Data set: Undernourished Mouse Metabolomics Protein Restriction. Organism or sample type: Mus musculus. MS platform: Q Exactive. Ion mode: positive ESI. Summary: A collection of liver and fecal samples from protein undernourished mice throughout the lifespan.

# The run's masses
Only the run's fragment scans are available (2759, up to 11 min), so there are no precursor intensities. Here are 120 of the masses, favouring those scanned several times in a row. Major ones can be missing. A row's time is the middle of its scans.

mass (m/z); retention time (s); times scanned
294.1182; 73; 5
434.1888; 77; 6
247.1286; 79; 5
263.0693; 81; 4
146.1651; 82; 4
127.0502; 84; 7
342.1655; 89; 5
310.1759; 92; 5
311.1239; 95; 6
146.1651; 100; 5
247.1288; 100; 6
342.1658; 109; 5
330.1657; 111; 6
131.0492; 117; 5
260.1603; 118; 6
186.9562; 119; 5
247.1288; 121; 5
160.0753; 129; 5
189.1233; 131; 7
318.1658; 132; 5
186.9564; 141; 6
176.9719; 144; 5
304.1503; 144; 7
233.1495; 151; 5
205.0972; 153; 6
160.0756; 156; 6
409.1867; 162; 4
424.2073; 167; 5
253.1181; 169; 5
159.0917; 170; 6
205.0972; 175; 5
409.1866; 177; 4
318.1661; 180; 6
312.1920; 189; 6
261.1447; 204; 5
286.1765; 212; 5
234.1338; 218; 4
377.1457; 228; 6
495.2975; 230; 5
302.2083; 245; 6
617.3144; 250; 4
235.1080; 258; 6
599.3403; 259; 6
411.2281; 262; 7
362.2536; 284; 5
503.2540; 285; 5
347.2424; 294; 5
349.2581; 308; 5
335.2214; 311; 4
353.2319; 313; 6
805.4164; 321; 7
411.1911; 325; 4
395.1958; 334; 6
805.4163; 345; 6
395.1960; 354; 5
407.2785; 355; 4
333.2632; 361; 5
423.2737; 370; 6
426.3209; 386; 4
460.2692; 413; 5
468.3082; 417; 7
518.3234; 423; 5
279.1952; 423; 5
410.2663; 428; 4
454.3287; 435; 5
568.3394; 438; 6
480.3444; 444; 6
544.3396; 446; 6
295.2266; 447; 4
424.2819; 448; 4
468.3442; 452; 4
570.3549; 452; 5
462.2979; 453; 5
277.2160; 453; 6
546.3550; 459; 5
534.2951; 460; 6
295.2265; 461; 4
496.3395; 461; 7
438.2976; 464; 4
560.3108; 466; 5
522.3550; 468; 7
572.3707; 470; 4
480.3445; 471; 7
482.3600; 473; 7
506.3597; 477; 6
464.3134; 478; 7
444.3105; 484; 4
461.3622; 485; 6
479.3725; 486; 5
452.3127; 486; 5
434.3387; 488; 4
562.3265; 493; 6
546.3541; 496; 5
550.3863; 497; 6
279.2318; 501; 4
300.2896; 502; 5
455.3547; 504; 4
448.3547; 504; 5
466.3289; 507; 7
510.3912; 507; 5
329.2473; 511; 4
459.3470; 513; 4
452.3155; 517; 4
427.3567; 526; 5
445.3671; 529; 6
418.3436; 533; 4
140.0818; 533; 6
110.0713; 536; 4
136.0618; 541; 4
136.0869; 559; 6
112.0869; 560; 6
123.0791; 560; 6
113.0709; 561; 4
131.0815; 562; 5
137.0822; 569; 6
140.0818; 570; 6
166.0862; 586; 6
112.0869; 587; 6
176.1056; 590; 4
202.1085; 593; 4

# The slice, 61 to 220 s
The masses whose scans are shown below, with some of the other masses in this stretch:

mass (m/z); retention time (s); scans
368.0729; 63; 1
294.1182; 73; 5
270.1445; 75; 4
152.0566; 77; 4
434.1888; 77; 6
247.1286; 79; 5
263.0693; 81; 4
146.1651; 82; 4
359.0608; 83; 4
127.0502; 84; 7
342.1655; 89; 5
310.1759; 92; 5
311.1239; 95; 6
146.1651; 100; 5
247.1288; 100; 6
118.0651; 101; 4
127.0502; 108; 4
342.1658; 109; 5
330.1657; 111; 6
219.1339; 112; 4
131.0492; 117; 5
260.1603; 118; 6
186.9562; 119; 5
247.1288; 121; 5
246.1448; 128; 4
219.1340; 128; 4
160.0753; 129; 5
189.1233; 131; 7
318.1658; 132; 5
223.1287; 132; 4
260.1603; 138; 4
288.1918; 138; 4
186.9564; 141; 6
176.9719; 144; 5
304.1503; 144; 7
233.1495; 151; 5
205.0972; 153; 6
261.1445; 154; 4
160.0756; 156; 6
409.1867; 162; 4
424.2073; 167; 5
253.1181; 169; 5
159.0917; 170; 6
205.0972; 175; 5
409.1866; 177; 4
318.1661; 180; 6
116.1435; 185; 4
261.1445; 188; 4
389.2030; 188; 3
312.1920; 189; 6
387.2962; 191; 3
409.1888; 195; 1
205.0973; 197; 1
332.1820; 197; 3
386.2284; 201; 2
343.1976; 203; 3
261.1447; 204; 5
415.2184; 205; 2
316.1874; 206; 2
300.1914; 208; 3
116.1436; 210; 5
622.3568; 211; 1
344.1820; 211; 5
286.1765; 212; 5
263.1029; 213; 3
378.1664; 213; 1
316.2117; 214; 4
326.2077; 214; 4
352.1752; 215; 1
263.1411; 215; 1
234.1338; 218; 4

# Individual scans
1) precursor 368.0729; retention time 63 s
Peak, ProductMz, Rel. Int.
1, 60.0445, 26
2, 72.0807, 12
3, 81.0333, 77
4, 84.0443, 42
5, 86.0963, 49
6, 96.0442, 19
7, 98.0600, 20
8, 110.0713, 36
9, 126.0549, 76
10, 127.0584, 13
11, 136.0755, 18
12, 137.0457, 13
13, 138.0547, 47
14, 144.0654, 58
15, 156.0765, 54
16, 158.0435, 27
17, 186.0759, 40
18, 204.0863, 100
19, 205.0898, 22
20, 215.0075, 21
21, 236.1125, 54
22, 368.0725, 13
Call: By mass alone: 156.0765 C6H10N3O2+, 144.0654 C6H10NO3+, 138.0547 C7H8NO2+, 137.0457 C5H5N4O+, 136.0755 C8H10NO+, 126.0549 C6H8NO2+, 110.0713 C5H8N3+, 98.0600 C5H8NO+, 96.0442 C5H6NO+, 86.0963 C5H12N+, 84.0443 C4H6NO+, 81.0333 C5H5O+, 72.0807 C4H10N+, 60.0445 C2H6NO+. Often a marker: 136.0755 (tyrosine immonium), 110.0713 (histidine immonium), 86.0963 (leucine or isoleucine immonium); isomers are possible. Tentative formulas, best first: C11H16N5NaO6P+, score 0.35. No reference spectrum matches.

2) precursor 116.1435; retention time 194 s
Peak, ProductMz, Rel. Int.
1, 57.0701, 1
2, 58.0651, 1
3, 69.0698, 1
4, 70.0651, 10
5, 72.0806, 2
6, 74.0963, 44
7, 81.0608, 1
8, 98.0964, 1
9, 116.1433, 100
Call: C7H18N+; most likely C7H17N as [M+H]+. No structure assigned. Confidence 0.96.
Peaks: 72.0806: C4H10N+ (C3H8 lost); 74.0963: C4H12N+ (C3H6 lost); 116.1433: C7H18N+ precursor
Structure candidates for C7H17N [M+H]+, most likely first: N,N-diethylpropan-2-amine, CCN(CC)C(C)C: 0.10; CCCN(CC)CC: 0.06; other: 0.84

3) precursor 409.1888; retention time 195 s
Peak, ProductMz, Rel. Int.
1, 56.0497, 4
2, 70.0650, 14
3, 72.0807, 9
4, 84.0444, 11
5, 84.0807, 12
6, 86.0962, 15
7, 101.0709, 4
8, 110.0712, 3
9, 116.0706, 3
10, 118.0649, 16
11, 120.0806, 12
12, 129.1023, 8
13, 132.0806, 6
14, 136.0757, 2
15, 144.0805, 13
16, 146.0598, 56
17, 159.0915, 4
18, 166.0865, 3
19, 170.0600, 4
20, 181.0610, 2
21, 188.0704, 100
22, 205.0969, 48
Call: Composition C22H25N4O4+; not identified further. Confidence 1.00.
Peaks: 70.0650: C4H8N+; 72.0807: C4H10N+; 84.0444: C4H6NO+; 84.0807: C5H10N+; 86.0962: C5H12N+; 118.0649: C8H8N+; 120.0806: C8H10N+; 129.1023: C6H13N2O+; 132.0806: C9H10N+; 144.0805: C10H10N+; 146.0598: C9H8NO+; 159.0915: C10H11N2+; 170.0600: C11H8NO+; 188.0704: C11H10NO2+; 205.0969: C11H13N2O2+

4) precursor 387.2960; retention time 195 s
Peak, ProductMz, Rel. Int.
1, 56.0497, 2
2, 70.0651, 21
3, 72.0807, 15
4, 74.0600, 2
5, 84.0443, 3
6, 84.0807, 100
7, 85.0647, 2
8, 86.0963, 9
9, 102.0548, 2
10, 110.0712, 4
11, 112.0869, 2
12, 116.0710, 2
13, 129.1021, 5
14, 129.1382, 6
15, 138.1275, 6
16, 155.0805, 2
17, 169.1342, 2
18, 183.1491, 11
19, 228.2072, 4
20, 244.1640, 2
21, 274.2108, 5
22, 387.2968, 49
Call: C19H39N4O4+; most likely C19H38N4O4 as [M+H]+. No structure assigned. Confidence 0.95.
Peaks: 70.0651: C4H8N+; 72.0807: C4H10N+; 84.0807: C5H10N+; 86.0963: C5H12N+; 129.1021: C6H13N2O+; 129.1382: C7H17N2+; 138.1275: C9H16N+; 183.1491: C10H19N2O+; 228.2072: C12H26N3O+ (C7H13NO3 lost); 387.2968: C19H39N4O4+ precursor

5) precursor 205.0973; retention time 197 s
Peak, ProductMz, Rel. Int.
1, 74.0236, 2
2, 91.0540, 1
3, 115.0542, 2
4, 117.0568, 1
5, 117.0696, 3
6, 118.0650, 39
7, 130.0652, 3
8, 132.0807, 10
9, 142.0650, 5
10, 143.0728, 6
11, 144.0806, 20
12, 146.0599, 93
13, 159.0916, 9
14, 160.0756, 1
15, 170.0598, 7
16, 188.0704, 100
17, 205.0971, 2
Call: [M+H]+, C11H12N2O2, NC(Cc1c[nH]c2ccccc12)C(=O)O, Tryptophan [level 2].
Peaks: 74.0236: C2H4NO2+ (C9H9N lost); 91.0540: C7H7+ (C4H6N2O2 lost); 115.0542: C9H7+ (C2H6N2O2 lost); 117.0696: C9H9+ (C2H4N2O2 lost); 118.0650: C8H8N+ (piece *c1c[nH]c2ccccc12); 130.0652: C9H8N+ indolylmethyl (quinolinium); 132.0807: C9H10N+ (piece *Cc1c[nH]c2ccccc12); 142.0650: C10H8N+ (CH5NO2 lost); 144.0806: C10H10N+ (CH3NO2 lost); 146.0599: C9H8NO+ (C2H5NO lost); 159.0916: C10H11N2+ tryptophan immonium; 160.0756: C10H10NO+ (CH3NO lost); 170.0598: C11H8NO+ (H2O + NH3 lost); 188.0704: C11H10NO2+ (NH3 lost); 205.0971: C11H13N2O2+ precursor

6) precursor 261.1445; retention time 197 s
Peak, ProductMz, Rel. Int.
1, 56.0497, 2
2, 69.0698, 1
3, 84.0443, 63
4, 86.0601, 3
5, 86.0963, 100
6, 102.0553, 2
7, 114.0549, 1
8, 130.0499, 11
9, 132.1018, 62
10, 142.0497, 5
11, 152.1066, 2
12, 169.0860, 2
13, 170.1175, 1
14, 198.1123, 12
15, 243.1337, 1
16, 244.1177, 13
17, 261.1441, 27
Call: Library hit: gamma-Glutamylleucine; C11H20N2O5; [M+H]+; CC(C)CC(N=C(O)CCC(N)C(=O)O)C(=O)O. No standard was run, so an isomer is possible.
Peaks: 56.0497: C3H6N+; 84.0443: C4H6NO+ (C7H15NO4 lost); 86.0601: C4H8NO+ (C7H13NO4 lost); 86.0963: C5H12N+ (C6H9NO5 lost); 102.0553: C4H8NO2+ (C7H13NO3 lost); 130.0499: C5H8NO3+ (C6H13NO2 lost); 132.1018: C6H14NO2+ (C5H7NO3 lost); 142.0497: C6H8NO3+ (C5H13NO2 lost); 152.1066: C9H14NO+ (C2H7NO4 lost); 169.0860: C9H13O3+ (C2H8N2O2 lost); 170.1175: C9H16NO2+ (C2H5NO3 lost); 198.1123: C10H16NO3+ (CH5NO2 lost); 243.1337: C11H19N2O4+ (H2O lost); 244.1177: C11H18NO5+ (NH3 lost); 261.1441: C11H21N2O5+ precursor

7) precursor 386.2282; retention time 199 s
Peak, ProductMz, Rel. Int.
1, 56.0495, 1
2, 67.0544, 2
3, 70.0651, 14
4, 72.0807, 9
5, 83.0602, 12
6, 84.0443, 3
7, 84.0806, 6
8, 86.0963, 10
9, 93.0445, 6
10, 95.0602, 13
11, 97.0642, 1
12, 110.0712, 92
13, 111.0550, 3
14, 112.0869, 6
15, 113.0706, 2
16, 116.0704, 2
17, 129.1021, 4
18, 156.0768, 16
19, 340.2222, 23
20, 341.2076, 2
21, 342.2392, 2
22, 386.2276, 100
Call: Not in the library, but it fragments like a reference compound (CCCCCC(C)NC(Cc1cnc[nH]1)C(=O)O) offset by +132.0423 = +C5H8O4. Likely C18H31N3O6, observed as [M+H]+. Treat the relationship as a lead only.
Peaks: 83.0602: C4H7N2+; 93.0445: C5H5N2+; 95.0602: C5H7N2+; 110.0712: C5H8N3+; 112.0869: C5H10N3+; 156.0768: C6H10N3O2+; 340.2222: C17H30N3O4+ (CH2O2 lost); 342.2392: C17H32N3O4+ (CO2 lost); 386.2276: C18H32N3O6+ precursor

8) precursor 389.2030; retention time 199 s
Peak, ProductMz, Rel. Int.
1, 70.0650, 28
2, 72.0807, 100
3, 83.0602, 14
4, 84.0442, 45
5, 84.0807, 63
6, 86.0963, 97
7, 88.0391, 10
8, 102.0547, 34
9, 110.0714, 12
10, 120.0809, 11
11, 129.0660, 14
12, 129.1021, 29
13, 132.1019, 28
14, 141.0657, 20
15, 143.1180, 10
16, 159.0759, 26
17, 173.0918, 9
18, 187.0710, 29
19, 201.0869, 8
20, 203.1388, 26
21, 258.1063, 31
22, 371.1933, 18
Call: C16H29N4O7+; most likely C16H28N4O7 as [M+H]+. No structure assigned. Confidence 0.98.
Peaks: 70.0650: C4H8N+; 72.0807: C4H10N+; 83.0602: C4H7N2+; 84.0442: C4H6NO+; 84.0807: C5H10N+; 86.0963: C5H12N+; 88.0391: C3H6NO2+; 102.0547: C4H8NO2+; 110.0714: C5H8N3+; 120.0809: C8H10N+; 129.0660: C5H9N2O2+; 129.1021: C6H13N2O+; 132.1019: C6H14NO2+; 141.0657: C6H9N2O2+; 143.1180: C7H15N2O+; 159.0759: C6H11N2O3+; 173.0918: C7H13N2O3+; 187.0710: C7H11N2O4+; 201.0869: C8H13N2O4+ (C8H16N2O3 lost); 203.1388: C9H19N2O3+ (C7H10N2O4 lost); 371.1933: C16H27N4O6+ (H2O lost)

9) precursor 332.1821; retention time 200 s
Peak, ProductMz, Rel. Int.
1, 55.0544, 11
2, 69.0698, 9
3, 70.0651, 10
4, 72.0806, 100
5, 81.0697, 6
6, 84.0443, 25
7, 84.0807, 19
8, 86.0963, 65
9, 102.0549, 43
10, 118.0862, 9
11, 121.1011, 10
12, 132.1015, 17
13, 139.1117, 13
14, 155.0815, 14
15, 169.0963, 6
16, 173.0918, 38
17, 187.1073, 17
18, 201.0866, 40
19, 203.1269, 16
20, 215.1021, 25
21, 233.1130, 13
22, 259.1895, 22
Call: C14H26N3O6+; most likely C14H25N3O6 as [M+H]+. No structure assigned. Confidence 0.97.
Peaks: 55.0544: C4H7+; 69.0698: C5H9+; 70.0651: C4H8N+; 72.0806: C4H10N+; 81.0697: C6H9+; 84.0443: C4H6NO+; 84.0807: C5H10N+; 86.0963: C5H12N+; 102.0549: C4H8NO2+; 118.0862: C5H12NO2+; 121.1011: C9H13+; 132.1015: C6H14NO2+; 139.1117: C9H15O+ (C5H11N3O5 lost); 155.0815: C7H11N2O2+ (C7H15NO4 lost); 169.0963: C8H13N2O2+ (C6H13NO4 lost); 173.0918: C7H13N2O3+ (C7H13NO3 lost); 187.1073: C8H15N2O3+ (C6H11NO3 lost); 201.0866: C8H13N2O4+ (C6H13NO2 lost); 203.1269: C10H19O4+ (C4H7N3O2 lost); 215.1021: C9H15N2O4+ (C5H11NO2 lost); 233.1130: C9H17N2O5+ (C5H9NO lost)

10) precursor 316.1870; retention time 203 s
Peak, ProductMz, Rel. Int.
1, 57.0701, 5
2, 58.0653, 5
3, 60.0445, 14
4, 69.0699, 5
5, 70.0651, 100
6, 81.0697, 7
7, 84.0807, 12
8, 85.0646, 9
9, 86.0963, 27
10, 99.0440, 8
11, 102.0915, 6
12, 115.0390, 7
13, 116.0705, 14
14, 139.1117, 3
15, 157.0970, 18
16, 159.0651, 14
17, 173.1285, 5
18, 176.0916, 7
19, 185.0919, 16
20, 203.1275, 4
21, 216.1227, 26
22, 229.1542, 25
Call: C14H26N3O5+; most likely C14H25N3O5 as [M+H]+. No structure assigned. Confidence 0.97.
Peaks: 57.0701: C4H9+; 58.0653: C3H8N+; 60.0445: C2H6NO+; 69.0699: C5H9+; 70.0651: C4H8N+; 81.0697: C6H9+; 84.0807: C5H10N+; 85.0646: C5H9O+; 86.0963: C5H12N+; 99.0440: C5H7O2+; 102.0915: C5H12NO+; 115.0390: C5H7O3+; 116.0705: C5H10NO2+; 157.0970: C7H13N2O2+ (C7H13NO3 lost); 159.0651: C7H11O4+ (C7H15N3O lost); 173.1285: C8H17N2O2+ (C6H9NO3 lost); 176.0916: C7H14NO4+ (C7H12N2O lost); 185.0919: C8H13N2O3+ (C6H13NO2 lost); 203.1275: C10H19O4+ (C4H7N3O lost); 216.1227: C10H18NO4+ (C4H8N2O lost); 229.1542: C11H21N2O3+ (C3H5NO2 lost)
Structure candidates for C14H25N3O5 [M+H]+, most likely first: Ser-Pro-Ile, CCC(C)C(NC(=O)C1CCCN1C(=O)C(N)CO)C(=O)O: 0.07; Ser-Pro-Leu, CC(C)CC(NC(=O)C1CCCN1C(=O)C(N)CO)C(=O)O: 0.05; other: 0.88

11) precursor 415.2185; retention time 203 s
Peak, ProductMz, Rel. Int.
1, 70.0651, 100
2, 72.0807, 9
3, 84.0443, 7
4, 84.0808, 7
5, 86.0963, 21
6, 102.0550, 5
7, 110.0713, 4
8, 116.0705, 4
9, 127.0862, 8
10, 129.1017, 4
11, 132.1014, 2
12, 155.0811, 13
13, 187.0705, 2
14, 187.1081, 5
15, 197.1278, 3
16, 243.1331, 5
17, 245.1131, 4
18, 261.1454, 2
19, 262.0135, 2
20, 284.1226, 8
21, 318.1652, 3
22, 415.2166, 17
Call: C18H31N4O7+; most likely C18H30N4O7 as [M+H]+. No structure assigned. Confidence 0.97.
Peaks: 70.0651: C4H8N+; 72.0807: C4H10N+; 84.0443: C4H6NO+; 84.0808: C5H10N+; 86.0963: C5H12N+; 102.0550: C4H8NO2+; 110.0713: C5H8N3+; 127.0862: C6H11N2O+; 155.0811: C7H11N2O2+; 187.1081: C8H15N2O3+; 243.1331: C11H19N2O4+ (C7H12N2O3 lost); 415.2166: C18H31N4O7+ precursor
Structure candidates for C18H30N4O7 [M+H]+, most likely first: CCC(C)C(NC(=O)C(CCC(=O)O)NC(=O)CNC(=O)C1CCCN1)C(=O)O (in silico): 0.10; CC(C)CC(NC(=O)C(CCC(=O)O)NC(=O)CNC(=O)C1CCCN1)C(=O)O (in silico): 0.09; other: 0.81

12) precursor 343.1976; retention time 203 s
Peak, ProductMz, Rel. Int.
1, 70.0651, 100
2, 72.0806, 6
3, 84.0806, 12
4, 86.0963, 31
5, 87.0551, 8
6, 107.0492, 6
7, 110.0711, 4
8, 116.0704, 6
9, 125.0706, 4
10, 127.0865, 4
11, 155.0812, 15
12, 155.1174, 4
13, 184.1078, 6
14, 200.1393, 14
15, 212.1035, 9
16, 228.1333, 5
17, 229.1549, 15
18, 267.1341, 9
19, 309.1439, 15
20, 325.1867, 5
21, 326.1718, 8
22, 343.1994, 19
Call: C15H27N4O5+; most likely C15H26N4O5 as [M+H]+. No structure assigned. Confidence 0.99.
Peaks: 70.0651: C4H8N+; 72.0806: C4H10N+; 84.0806: C5H10N+; 86.0963: C5H12N+; 87.0551: C3H7N2O+; 107.0492: C7H7O+; 110.0711: C5H8N3+; 116.0704: C5H10NO2+; 125.0706: C6H9N2O+; 155.0812: C7H11N2O2+ (C8H16N2O3 lost); 184.1078: C8H14N3O2+ (C7H13NO3 lost); 200.1393: C9H18N3O2+ (C6H9NO3 lost); 212.1035: C9H14N3O3+ (C6H13NO2 lost); 228.1333: C10H18N3O3+ (C5H9NO2 lost); 229.1549: C11H21N2O3+ (C4H6N2O2 lost); 267.1341: C13H19N2O4+ (C2H8N2O lost); 325.1867: C15H25N4O4+ (H2O lost); 326.1718: C15H24N3O5+ (NH3 lost); 343.1994: C15H27N4O5+ precursor
Structure candidates for C15H26N4O5 [M+H]+, most likely first: Asn-Ile-Pro, CCC(C)C(NC(=O)C(N)CC(N)=O)C(=O)N1CCCC1C(=O)O: 0.12; Asn-Leu-Pro, CC(C)CC(NC(=O)C(N)CC(N)=O)C(=O)N1CCCC1C(=O)O: 0.05; other: 0.83

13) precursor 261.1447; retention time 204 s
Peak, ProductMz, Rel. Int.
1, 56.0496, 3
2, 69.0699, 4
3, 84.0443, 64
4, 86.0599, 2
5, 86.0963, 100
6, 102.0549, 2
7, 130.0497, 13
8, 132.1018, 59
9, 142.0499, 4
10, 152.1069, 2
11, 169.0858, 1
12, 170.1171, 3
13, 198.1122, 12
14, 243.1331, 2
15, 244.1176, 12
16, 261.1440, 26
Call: Level 2: gamma-Glutamylleucine | C11H20N2O5 | [M+H]+ | CC(C)CC(N=C(O)CCC(N)C(=O)O)C(=O)O Regioisomers cannot be ruled out by MS2.
Peaks: 56.0496: C3H6N+; 84.0443: C4H6NO+ (C7H15NO4 lost); 86.0599: C4H8NO+ (C7H13NO4 lost); 86.0963: C5H12N+ (C6H9NO5 lost); 102.0549: C4H8NO2+ (C7H13NO3 lost); 130.0497: C5H8NO3+ (C6H13NO2 lost); 132.1018: C6H14NO2+ (C5H7NO3 lost); 142.0499: C6H8NO3+ (C5H13NO2 lost); 152.1069: C9H14NO+ (C2H7NO4 lost); 169.0858: C9H13O3+ (C2H8N2O2 lost); 170.1171: C9H16NO2+ (C2H5NO3 lost); 198.1122: C10H16NO3+ (CH5NO2 lost); 243.1331: C11H19N2O4+ (H2O lost); 244.1176: C11H18NO5+ (NH3 lost); 261.1440: C11H21N2O5+ precursor

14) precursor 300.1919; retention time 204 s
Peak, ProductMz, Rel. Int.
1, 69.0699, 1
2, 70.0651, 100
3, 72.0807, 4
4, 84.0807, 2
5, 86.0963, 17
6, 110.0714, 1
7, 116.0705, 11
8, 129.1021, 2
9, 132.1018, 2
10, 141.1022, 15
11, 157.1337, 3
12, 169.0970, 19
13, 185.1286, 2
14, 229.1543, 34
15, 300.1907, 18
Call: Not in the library, but it fragments like diprotin A (CCC(C)C(N)C(=O)N1CCCC1C(=O)NC(C(=O)O)C(C)CC) offset by -42.0470 = -C3H6. Ion C14H26N3O4+, neutral C14H25N3O4.
Peaks: 70.0651: C4H8N+; 72.0807: C4H10N+; 84.0807: C5H10N+; 86.0963: C5H12N+; 116.0705: C5H10NO2+ (C9H16N2O2 lost); 129.1021: C6H13N2O+ (C8H13NO3 lost); 132.1018: C6H14NO2+ (C8H12N2O2 lost); 141.1022: C7H13N2O+ (C7H13NO3 lost); 169.0970: C8H13N2O2+ (C6H13NO2 lost); 229.1543: C11H21N2O3+ (C3H5NO lost); 300.1907: C14H26N3O4+ precursor

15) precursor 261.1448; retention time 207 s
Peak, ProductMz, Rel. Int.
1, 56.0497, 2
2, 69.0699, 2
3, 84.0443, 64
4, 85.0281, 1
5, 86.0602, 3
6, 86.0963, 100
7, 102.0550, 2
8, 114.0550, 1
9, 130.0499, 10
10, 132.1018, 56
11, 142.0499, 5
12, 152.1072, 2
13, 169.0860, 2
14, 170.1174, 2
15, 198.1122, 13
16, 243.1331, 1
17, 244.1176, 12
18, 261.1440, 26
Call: Level 2: gamma-Glutamylleucine | C11H20N2O5 | [M+H]+ | C(C)(C)CC(N=C(O)CCC(N)C(=O)O)C(=O)O Regioisomers cannot be ruled out by MS2.
Peaks: 56.0497: C3H6N+; 84.0443: C4H6NO+ (C7H15NO4 lost); 86.0602: C4H8NO+ (C7H13NO4 lost); 86.0963: C5H12N+ (C6H9NO5 lost); 102.0550: C4H8NO2+ (C7H13NO3 lost); 130.0499: C5H8NO3+ (C6H13NO2 lost); 132.1018: C6H14NO2+ (C5H7NO3 lost); 142.0499: C6H8NO3+ (C5H13NO2 lost); 152.1072: C9H14NO+ (C2H7NO4 lost); 169.0860: C9H13O3+ (C2H8N2O2 lost); 170.1174: C9H16NO2+ (C2H5NO3 lost); 198.1122: C10H16NO3+ (CH5NO2 lost); 243.1331: C11H19N2O4+ (H2O lost); 244.1176: C11H18NO5+ (NH3 lost); 261.1440: C11H21N2O5+ precursor

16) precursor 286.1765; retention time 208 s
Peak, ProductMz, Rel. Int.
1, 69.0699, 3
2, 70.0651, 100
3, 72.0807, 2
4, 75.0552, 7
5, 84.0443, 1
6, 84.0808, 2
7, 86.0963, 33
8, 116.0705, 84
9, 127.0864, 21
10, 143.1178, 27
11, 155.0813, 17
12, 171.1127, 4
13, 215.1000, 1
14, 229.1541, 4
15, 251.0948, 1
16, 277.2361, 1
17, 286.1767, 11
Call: C13H24N3O4+; most likely C13H23N3O4 as [M+H]+. No structure assigned. Confidence 0.96.
Peaks: 70.0651: C4H8N+; 75.0552: C2H7N2O+; 86.0963: C5H12N+; 116.0705: C5H10NO2+ (C8H14N2O2 lost); 127.0864: C6H11N2O+ (C7H13NO3 lost); 143.1178: C7H15N2O+ (C6H9NO3 lost); 155.0813: C7H11N2O2+ (C6H13NO2 lost); 286.1767: C13H24N3O4+ precursor
Structure candidates for C13H23N3O4 [M+H]+, most likely first: Gly-Pro-Ile, CCC(C)C(NC(=O)C1CCCN1C(=O)CN)C(=O)O: 0.15; Gly-Pro-Leu, CC(C)CC(NC(=O)C1CCCN1C(=O)CN)C(=O)O: 0.10; other: 0.75

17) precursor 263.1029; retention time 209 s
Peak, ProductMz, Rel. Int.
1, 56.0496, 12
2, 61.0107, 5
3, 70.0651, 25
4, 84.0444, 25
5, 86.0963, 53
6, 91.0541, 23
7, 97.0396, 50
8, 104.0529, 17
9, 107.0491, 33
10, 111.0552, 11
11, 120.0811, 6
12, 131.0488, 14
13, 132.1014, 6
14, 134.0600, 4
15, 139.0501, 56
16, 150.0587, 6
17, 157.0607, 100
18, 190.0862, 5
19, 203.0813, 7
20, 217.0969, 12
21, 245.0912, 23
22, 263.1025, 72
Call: C13H15N2O4+ fits the precursor's mass; [M+H]+ of C13H14N2O4. Structure not assigned.
Peaks: 56.0496: C3H6N+; 70.0651: C4H8N+ (C9H7NO4 lost); 84.0444: C4H6NO+ (C9H9NO3 lost); 91.0541: C7H7+ (C6H8N2O4 lost); 97.0396: C4H5N2O+ (C9H10O3 lost); 107.0491: C7H7O+ (C6H8N2O3 lost); 111.0552: C5H7N2O+ (C8H8O3 lost); 120.0811: C8H10N+ (C5H5NO4 lost); 131.0488: C9H7O+ (C4H8N2O3 lost); 134.0600: C8H8NO+ (C5H7NO3 lost); 139.0501: C6H7N2O2+ (C7H8O2 lost); 157.0607: C6H9N2O3+ (C7H6O lost); 190.0862: C11H12NO2+ (C2H3NO2 lost); 203.0813: C11H11N2O2+ (C2H4O2 lost); 217.0969: C12H13N2O2+ (CH2O2 lost); 245.0912: C13H13N2O3+ (H2O lost); 263.1025: C13H15N2O4+ precursor

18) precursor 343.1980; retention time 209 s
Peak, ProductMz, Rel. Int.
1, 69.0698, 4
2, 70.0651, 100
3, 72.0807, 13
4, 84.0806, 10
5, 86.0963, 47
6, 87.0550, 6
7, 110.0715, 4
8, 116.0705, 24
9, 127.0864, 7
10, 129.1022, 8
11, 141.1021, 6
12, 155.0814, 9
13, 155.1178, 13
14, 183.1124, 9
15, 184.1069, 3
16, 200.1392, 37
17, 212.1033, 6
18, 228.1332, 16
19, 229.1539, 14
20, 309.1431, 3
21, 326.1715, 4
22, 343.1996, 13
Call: C15H27N4O5+; most likely C15H26N4O5 as [M+H]+. No structure assigned. Confidence 0.99. Class: Carboxylic acids and derivatives.
Peaks: 70.0651: C4H8N+; 72.0807: C4H10N+; 84.0806: C5H10N+; 86.0963: C5H12N+; 87.0550: C3H7N2O+; 110.0715: C5H8N3+; 116.0705: C5H10NO2+; 127.0864: C6H11N2O+; 129.1022: C6H13N2O+; 141.1021: C7H13N2O+; 155.0814: C7H11N2O2+ (C8H16N2O3 lost); 155.1178: C8H15N2O+ (C7H12N2O4 lost); 183.1124: C9H15N2O2+ (C6H12N2O3 lost); 200.1392: C9H18N3O2+ (C6H9NO3 lost); 212.1033: C9H14N3O3+ (C6H13NO2 lost); 228.1332: C10H18N3O3+ (C5H9NO2 lost); 229.1539: C11H21N2O3+ (C4H6N2O2 lost); 343.1996: C15H27N4O5+ precursor
Structure candidates for C15H26N4O5 [M+H]+, most likely first: Asn-Ile-Pro, CCC(C)C(NC(=O)C(N)CC(N)=O)C(=O)N1CCCC1C(=O)O: 0.30; other: 0.70

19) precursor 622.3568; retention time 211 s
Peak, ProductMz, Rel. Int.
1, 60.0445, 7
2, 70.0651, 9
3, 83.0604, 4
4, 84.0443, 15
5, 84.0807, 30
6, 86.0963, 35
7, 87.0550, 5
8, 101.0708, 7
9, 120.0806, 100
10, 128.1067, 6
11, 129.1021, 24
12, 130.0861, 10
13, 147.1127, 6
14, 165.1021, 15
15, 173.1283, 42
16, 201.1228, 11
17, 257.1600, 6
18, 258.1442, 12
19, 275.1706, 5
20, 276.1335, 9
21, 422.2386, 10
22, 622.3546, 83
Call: C29H48N7O8+; most likely C29H47N7O8 as [M+H]+. No structure assigned. Confidence 0.94.
Peaks: 60.0445: C2H6NO+; 70.0651: C4H8N+; 83.0604: C4H7N2+; 84.0443: C4H6NO+; 84.0807: C5H10N+; 86.0963: C5H12N+; 87.0550: C3H7N2O+; 101.0708: C4H9N2O+; 120.0806: C8H10N+; 128.1067: C7H14NO+; 129.1021: C6H13N2O+; 130.0861: C6H12NO2+; 147.1127: C6H15N2O2+; 165.1021: C9H13N2O+; 173.1283: C8H17N2O2+; 201.1228: C9H17N2O3+; 257.1600: C11H21N4O3+; 258.1442: C11H20N3O4+; 275.1706: C11H23N4O4+; 276.1335: C14H18N3O3+; 422.2386: C20H32N5O5+; 622.3546: C29H48N7O8+ precursor
Structure candidates for C29H47N7O8 [M+H]+, most likely first: CCC(C)C(NC(=O)C(N)CO)C(=O)NC(Cc1ccccc1)C(=O)NC(CCC(N)=O)C(=O)NC(CCCCN)C(=O)O (in silico): 0.19; other: 0.81

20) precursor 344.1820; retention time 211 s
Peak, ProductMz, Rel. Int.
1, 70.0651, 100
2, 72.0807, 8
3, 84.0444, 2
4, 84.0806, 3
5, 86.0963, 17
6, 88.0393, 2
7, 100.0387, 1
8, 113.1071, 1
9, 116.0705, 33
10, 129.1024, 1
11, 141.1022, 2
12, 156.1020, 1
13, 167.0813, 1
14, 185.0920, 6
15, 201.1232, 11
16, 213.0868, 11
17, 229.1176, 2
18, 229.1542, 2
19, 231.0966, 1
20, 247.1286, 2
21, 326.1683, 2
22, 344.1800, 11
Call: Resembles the [M+H]+ spectrum of H-Pro-Val-OH (CC(C)C(NC(=O)C1CCCN1)C(=O)O, m/z 215.1390); the precursor differs by +C5H7NO3. Ion C15H26N3O6+, neutral C15H25N3O6. The formula is firmer than the structure.
Peaks: 70.0651: C4H8N+; 72.0807: C4H10N+; 84.0444: C4H6NO+; 84.0806: C5H10N+; 86.0963: C5H12N+; 116.0705: C5H10NO2+; 129.1024: C6H13N2O+; 201.1232: C9H17N2O3+ (C6H9NO3 lost); 213.0868: C9H13N2O4+ (C6H13NO2 lost); 247.1286: C10H19N2O5+ (C5H7NO lost); 344.1800: C15H26N3O6+ precursor

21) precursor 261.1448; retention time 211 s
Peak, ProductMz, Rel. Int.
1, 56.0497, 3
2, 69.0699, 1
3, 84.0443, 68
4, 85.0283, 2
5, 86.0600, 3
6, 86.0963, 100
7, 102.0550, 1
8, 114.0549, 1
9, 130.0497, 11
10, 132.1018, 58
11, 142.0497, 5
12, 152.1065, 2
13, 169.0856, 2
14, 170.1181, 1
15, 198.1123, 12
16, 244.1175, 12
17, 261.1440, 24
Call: Level 2: gamma-Glutamylleucine | C11H20N2O5 | [M+H]+ | CC(C)CC(N=C(O)CCC(N)C(=O)O)C(=O)O Isomers are not excluded.
Peaks: 56.0497: C3H6N+; 84.0443: C4H6NO+ (C7H15NO4 lost); 86.0600: C4H8NO+ (C7H13NO4 lost); 86.0963: C5H12N+ (C6H9NO5 lost); 102.0550: C4H8NO2+ (C7H13NO3 lost); 130.0497: C5H8NO3+ (C6H13NO2 lost); 132.1018: C6H14NO2+ (C5H7NO3 lost); 142.0497: C6H8NO3+ (C5H13NO2 lost); 152.1065: C9H14NO+ (C2H7NO4 lost); 169.0856: C9H13O3+ (C2H8N2O2 lost); 170.1181: C9H16NO2+ (C2H5NO3 lost); 198.1123: C10H16NO3+ (CH5NO2 lost); 244.1175: C11H18NO5+ (NH3 lost); 261.1440: C11H21N2O5+ precursor

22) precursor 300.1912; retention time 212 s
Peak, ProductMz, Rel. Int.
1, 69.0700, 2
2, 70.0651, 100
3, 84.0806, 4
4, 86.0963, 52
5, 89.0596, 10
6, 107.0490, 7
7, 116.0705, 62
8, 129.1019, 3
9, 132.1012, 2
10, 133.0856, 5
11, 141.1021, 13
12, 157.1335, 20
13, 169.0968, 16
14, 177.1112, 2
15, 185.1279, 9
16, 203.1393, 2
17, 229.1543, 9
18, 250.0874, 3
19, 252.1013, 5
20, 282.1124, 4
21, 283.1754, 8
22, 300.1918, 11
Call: C14H26N3O4+; most likely C14H25N3O4 as [M+H]+. No structure assigned. Confidence 1.00.
Peaks: 70.0651: C4H8N+; 84.0806: C5H10N+; 86.0963: C5H12N+; 107.0490: C7H7O+ (C7H19N3O3 lost); 116.0705: C5H10NO2+ (C9H16N2O2 lost); 141.1021: C7H13N2O+ (C7H13NO3 lost); 157.1335: C8H17N2O+ (C6H9NO3 lost); 169.0968: C8H13N2O2+ (C6H13NO2 lost); 185.1279: C9H17N2O2+ (C5H9NO2 lost); 229.1543: C11H21N2O3+ (C3H5NO lost); 300.1918: C14H26N3O4+ precursor
Structure candidates for C14H25N3O4 [M+H]+, most likely first: Ala-Ile-Pro, CCC(C)C(NC(=O)C(C)N)C(=O)N1CCCC1C(=O)O: 0.21; Ala-Leu-Pro, CC(C)CC(NC(=O)C(C)N)C(=O)N1CCCC1C(=O)O: 0.07; other: 0.72

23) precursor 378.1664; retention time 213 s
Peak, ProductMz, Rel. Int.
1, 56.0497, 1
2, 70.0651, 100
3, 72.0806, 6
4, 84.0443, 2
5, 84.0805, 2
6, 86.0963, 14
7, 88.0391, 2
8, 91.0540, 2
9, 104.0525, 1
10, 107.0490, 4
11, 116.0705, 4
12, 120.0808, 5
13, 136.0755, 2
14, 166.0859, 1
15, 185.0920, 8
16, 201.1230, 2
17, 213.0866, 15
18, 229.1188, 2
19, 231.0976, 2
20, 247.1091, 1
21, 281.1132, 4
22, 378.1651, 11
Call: Likely Pro-Asp-Phe, O=C(O)CC(NC(=O)C1CCCN1)C(=O)NC(Cc1ccccc1)C(=O)O or a close isomer (C18H23N3O6, [M+H]+). Confidence 0.75.
Peaks: 70.0651: C4H8N+; 72.0806: C4H10N+; 86.0963: C5H12N+; 107.0490: C7H7O+; 120.0808: C8H10N+; 185.0920: C8H13N2O3+ (C10H11NO3 lost); 213.0866: C9H13N2O4+ (C9H11NO2 lost); 281.1132: C13H17N2O5+ (C5H7NO lost); 378.1651: C18H24N3O6+ precursor

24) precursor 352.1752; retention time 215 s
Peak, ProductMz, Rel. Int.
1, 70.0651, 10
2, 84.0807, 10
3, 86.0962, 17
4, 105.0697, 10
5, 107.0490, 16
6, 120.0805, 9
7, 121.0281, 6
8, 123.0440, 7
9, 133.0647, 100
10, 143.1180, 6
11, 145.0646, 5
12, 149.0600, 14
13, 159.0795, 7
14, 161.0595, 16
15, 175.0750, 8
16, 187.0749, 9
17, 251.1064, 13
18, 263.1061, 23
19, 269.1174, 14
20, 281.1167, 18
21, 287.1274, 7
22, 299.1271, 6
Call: C18H26NO6+; most likely C18H22O6 as [M+NH4]+. No structure assigned. Confidence 0.87.
Peaks: 105.0697: C8H9+; 107.0490: C7H7O+; 121.0281: C7H5O2+; 123.0440: C7H7O2+; 133.0647: C9H9O+; 145.0646: C10H9O+; 149.0600: C9H9O2+; 159.0795: C11H11O+ (C7H15NO5 lost); 161.0595: C10H9O2+ (C8H17NO4 lost); 175.0750: C11H11O2+ (C7H15NO4 lost); 187.0749: C12H11O2+ (C6H15NO4 lost); 251.1064: C17H15O2+; 263.1061: C18H15O2+; 269.1174: C17H17O3+; 281.1167: C18H17O3+; 287.1274: C17H19O4+; 299.1271: C18H19O4+ (2 H2O + NH3 lost)

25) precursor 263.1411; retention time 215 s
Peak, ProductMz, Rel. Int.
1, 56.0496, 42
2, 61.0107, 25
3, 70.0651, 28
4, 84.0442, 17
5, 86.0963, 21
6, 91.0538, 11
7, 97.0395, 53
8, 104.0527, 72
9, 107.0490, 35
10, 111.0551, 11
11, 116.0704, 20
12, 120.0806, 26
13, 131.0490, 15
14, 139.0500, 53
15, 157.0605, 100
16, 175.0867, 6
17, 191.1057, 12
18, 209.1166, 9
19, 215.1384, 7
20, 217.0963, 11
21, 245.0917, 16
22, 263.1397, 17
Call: C11H23N2O3S+; most likely C11H22N2O3S as [M+H]+. No structure assigned. Confidence 0.99.
Peaks: 56.0496: C3H6N+; 61.0107: C2H5S+; 70.0651: C4H8N+ (C7H15NO3S lost); 84.0442: C4H6NO+ (C7H17NO2S lost); 86.0963: C5H12N+ (C6H11NO3S lost); 91.0538: C7H7+; 97.0395: C4H5N2O+; 104.0527: C4H10NS+ (C7H13NO3 lost); 107.0490: C7H7O+; 111.0551: C5H7N2O+; 116.0704: C5H10NO2+ (C6H13NOS lost); 120.0806: C8H10N+; 131.0490: C9H7O+; 139.0500: C6H7N2O2+; 157.0605: C6H9N2O3+; 215.1384: C10H19N2O3+ (CH4S lost); 263.1397: C11H23N2O3S+ precursor
Structure candidates for C11H22N2O3S [M+H]+, most likely first: methionylisoleucine, CCC(C)C(NC(=O)C(N)CCSC)C(=O)O: 0.08; Met-Leu, CSCCC(N)C(=O)NC(CC(C)C)C(=O)O: 0.08; other: 0.84

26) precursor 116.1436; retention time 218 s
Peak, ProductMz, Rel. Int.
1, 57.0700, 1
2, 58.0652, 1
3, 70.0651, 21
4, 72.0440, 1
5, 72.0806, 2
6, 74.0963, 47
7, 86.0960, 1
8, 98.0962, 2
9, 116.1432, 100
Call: C7H18N+; most likely C7H17N as [M+H]+. No structure assigned. Confidence 0.88.
Peaks: 72.0806: C4H10N+ (C3H8 lost); 74.0963: C4H12N+ (C3H6 lost); 116.1432: C7H18N+ precursor

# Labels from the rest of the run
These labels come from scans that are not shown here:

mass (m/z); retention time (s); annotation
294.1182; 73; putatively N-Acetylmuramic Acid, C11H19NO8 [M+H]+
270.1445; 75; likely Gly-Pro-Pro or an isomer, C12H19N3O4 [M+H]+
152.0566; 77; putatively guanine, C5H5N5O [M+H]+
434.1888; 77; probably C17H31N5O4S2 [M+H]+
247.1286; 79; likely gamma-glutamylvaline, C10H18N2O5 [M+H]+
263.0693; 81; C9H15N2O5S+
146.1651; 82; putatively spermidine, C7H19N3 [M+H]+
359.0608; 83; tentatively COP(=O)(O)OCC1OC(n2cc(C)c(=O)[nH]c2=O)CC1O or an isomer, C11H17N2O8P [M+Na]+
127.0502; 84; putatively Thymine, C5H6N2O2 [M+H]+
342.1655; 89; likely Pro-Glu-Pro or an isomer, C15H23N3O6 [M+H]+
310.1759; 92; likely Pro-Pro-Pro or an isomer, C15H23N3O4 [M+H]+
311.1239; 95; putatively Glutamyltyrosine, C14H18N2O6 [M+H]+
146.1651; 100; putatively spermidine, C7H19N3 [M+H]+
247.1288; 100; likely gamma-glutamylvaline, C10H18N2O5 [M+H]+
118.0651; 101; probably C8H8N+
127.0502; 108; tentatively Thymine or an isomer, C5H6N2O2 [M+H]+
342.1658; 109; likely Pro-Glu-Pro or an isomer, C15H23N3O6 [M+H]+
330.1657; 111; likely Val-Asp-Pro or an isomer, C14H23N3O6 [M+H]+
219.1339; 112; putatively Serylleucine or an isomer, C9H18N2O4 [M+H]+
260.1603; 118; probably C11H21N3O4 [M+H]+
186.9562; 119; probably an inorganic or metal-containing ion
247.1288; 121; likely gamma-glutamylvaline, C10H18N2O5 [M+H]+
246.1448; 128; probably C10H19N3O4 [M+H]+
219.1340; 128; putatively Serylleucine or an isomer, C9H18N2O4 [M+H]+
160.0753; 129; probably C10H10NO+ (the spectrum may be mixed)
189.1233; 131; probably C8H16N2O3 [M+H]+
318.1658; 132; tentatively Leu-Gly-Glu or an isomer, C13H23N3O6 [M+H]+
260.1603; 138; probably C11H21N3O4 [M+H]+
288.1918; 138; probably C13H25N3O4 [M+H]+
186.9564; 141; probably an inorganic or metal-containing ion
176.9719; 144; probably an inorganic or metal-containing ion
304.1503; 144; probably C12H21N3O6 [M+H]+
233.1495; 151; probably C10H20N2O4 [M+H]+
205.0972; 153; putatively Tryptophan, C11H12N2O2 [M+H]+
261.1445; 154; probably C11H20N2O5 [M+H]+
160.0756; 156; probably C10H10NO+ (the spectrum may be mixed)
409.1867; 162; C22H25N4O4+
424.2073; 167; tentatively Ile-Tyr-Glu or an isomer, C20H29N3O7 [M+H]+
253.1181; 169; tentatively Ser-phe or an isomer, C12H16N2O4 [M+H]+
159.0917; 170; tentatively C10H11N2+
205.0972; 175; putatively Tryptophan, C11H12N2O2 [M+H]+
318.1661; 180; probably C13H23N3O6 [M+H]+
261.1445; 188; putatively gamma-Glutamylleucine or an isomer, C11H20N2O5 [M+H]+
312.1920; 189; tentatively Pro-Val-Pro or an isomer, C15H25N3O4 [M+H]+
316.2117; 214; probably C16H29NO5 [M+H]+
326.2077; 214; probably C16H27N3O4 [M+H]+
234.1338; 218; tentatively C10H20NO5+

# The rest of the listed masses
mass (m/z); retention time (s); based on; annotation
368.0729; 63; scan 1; no label
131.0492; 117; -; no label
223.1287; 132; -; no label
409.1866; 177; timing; probably [2M+H]+ of the molecule that gives 205.0972 (putatively Tryptophan)
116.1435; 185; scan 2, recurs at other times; probably C7H17N [M+H]+ (perhaps background, or a peak's tail)
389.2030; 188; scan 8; probably C16H28N4O7 [M+H]+
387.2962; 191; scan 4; probably C19H38N4O4 [M+H]+
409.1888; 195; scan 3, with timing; probably [2M+H]+ of the molecule that gives 205.0973 (putatively Tryptophan)
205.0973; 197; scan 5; putatively Tryptophan, C11H12N2O2 [M+H]+
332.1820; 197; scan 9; probably C14H25N3O6 [M+H]+
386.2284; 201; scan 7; probably C18H31N3O6 [M+H]+
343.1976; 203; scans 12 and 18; probably C15H26N4O5 [M+H]+
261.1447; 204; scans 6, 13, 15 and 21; putatively gamma-Glutamylleucine or an isomer, C11H20N2O5 [M+H]+
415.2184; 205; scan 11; probably C18H30N4O7 [M+H]+
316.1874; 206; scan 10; probably C14H25N3O5 [M+H]+
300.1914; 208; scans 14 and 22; probably C14H25N3O4 [M+H]+
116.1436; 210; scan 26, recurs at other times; probably C7H17N [M+H]+ (perhaps background, or a peak's tail)
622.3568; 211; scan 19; probably C29H47N7O8 [M+H]+
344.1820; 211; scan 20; probably C15H25N3O6 [M+H]+
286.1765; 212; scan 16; probably C13H23N3O4 [M+H]+
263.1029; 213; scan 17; probably C13H14N2O4 [M+H]+
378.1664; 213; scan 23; likely Pro-Asp-Phe or an isomer, C18H23N3O6 [M+H]+
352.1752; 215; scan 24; probably C18H22O6 [M+NH4]+
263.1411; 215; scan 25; probably C11H22N2O3S [M+H]+

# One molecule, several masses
- At 175 s, 2 masses probably come from one molecule, putatively Tryptophan (C11H12N2O2): 205.0972 [M+H]+ and 409.1866 [2M+H]+.
- At 197 s, 2 masses probably come from one molecule, putatively Tryptophan (C11H12N2O2): 205.0973 [M+H]+ and 409.1888 [2M+H]+.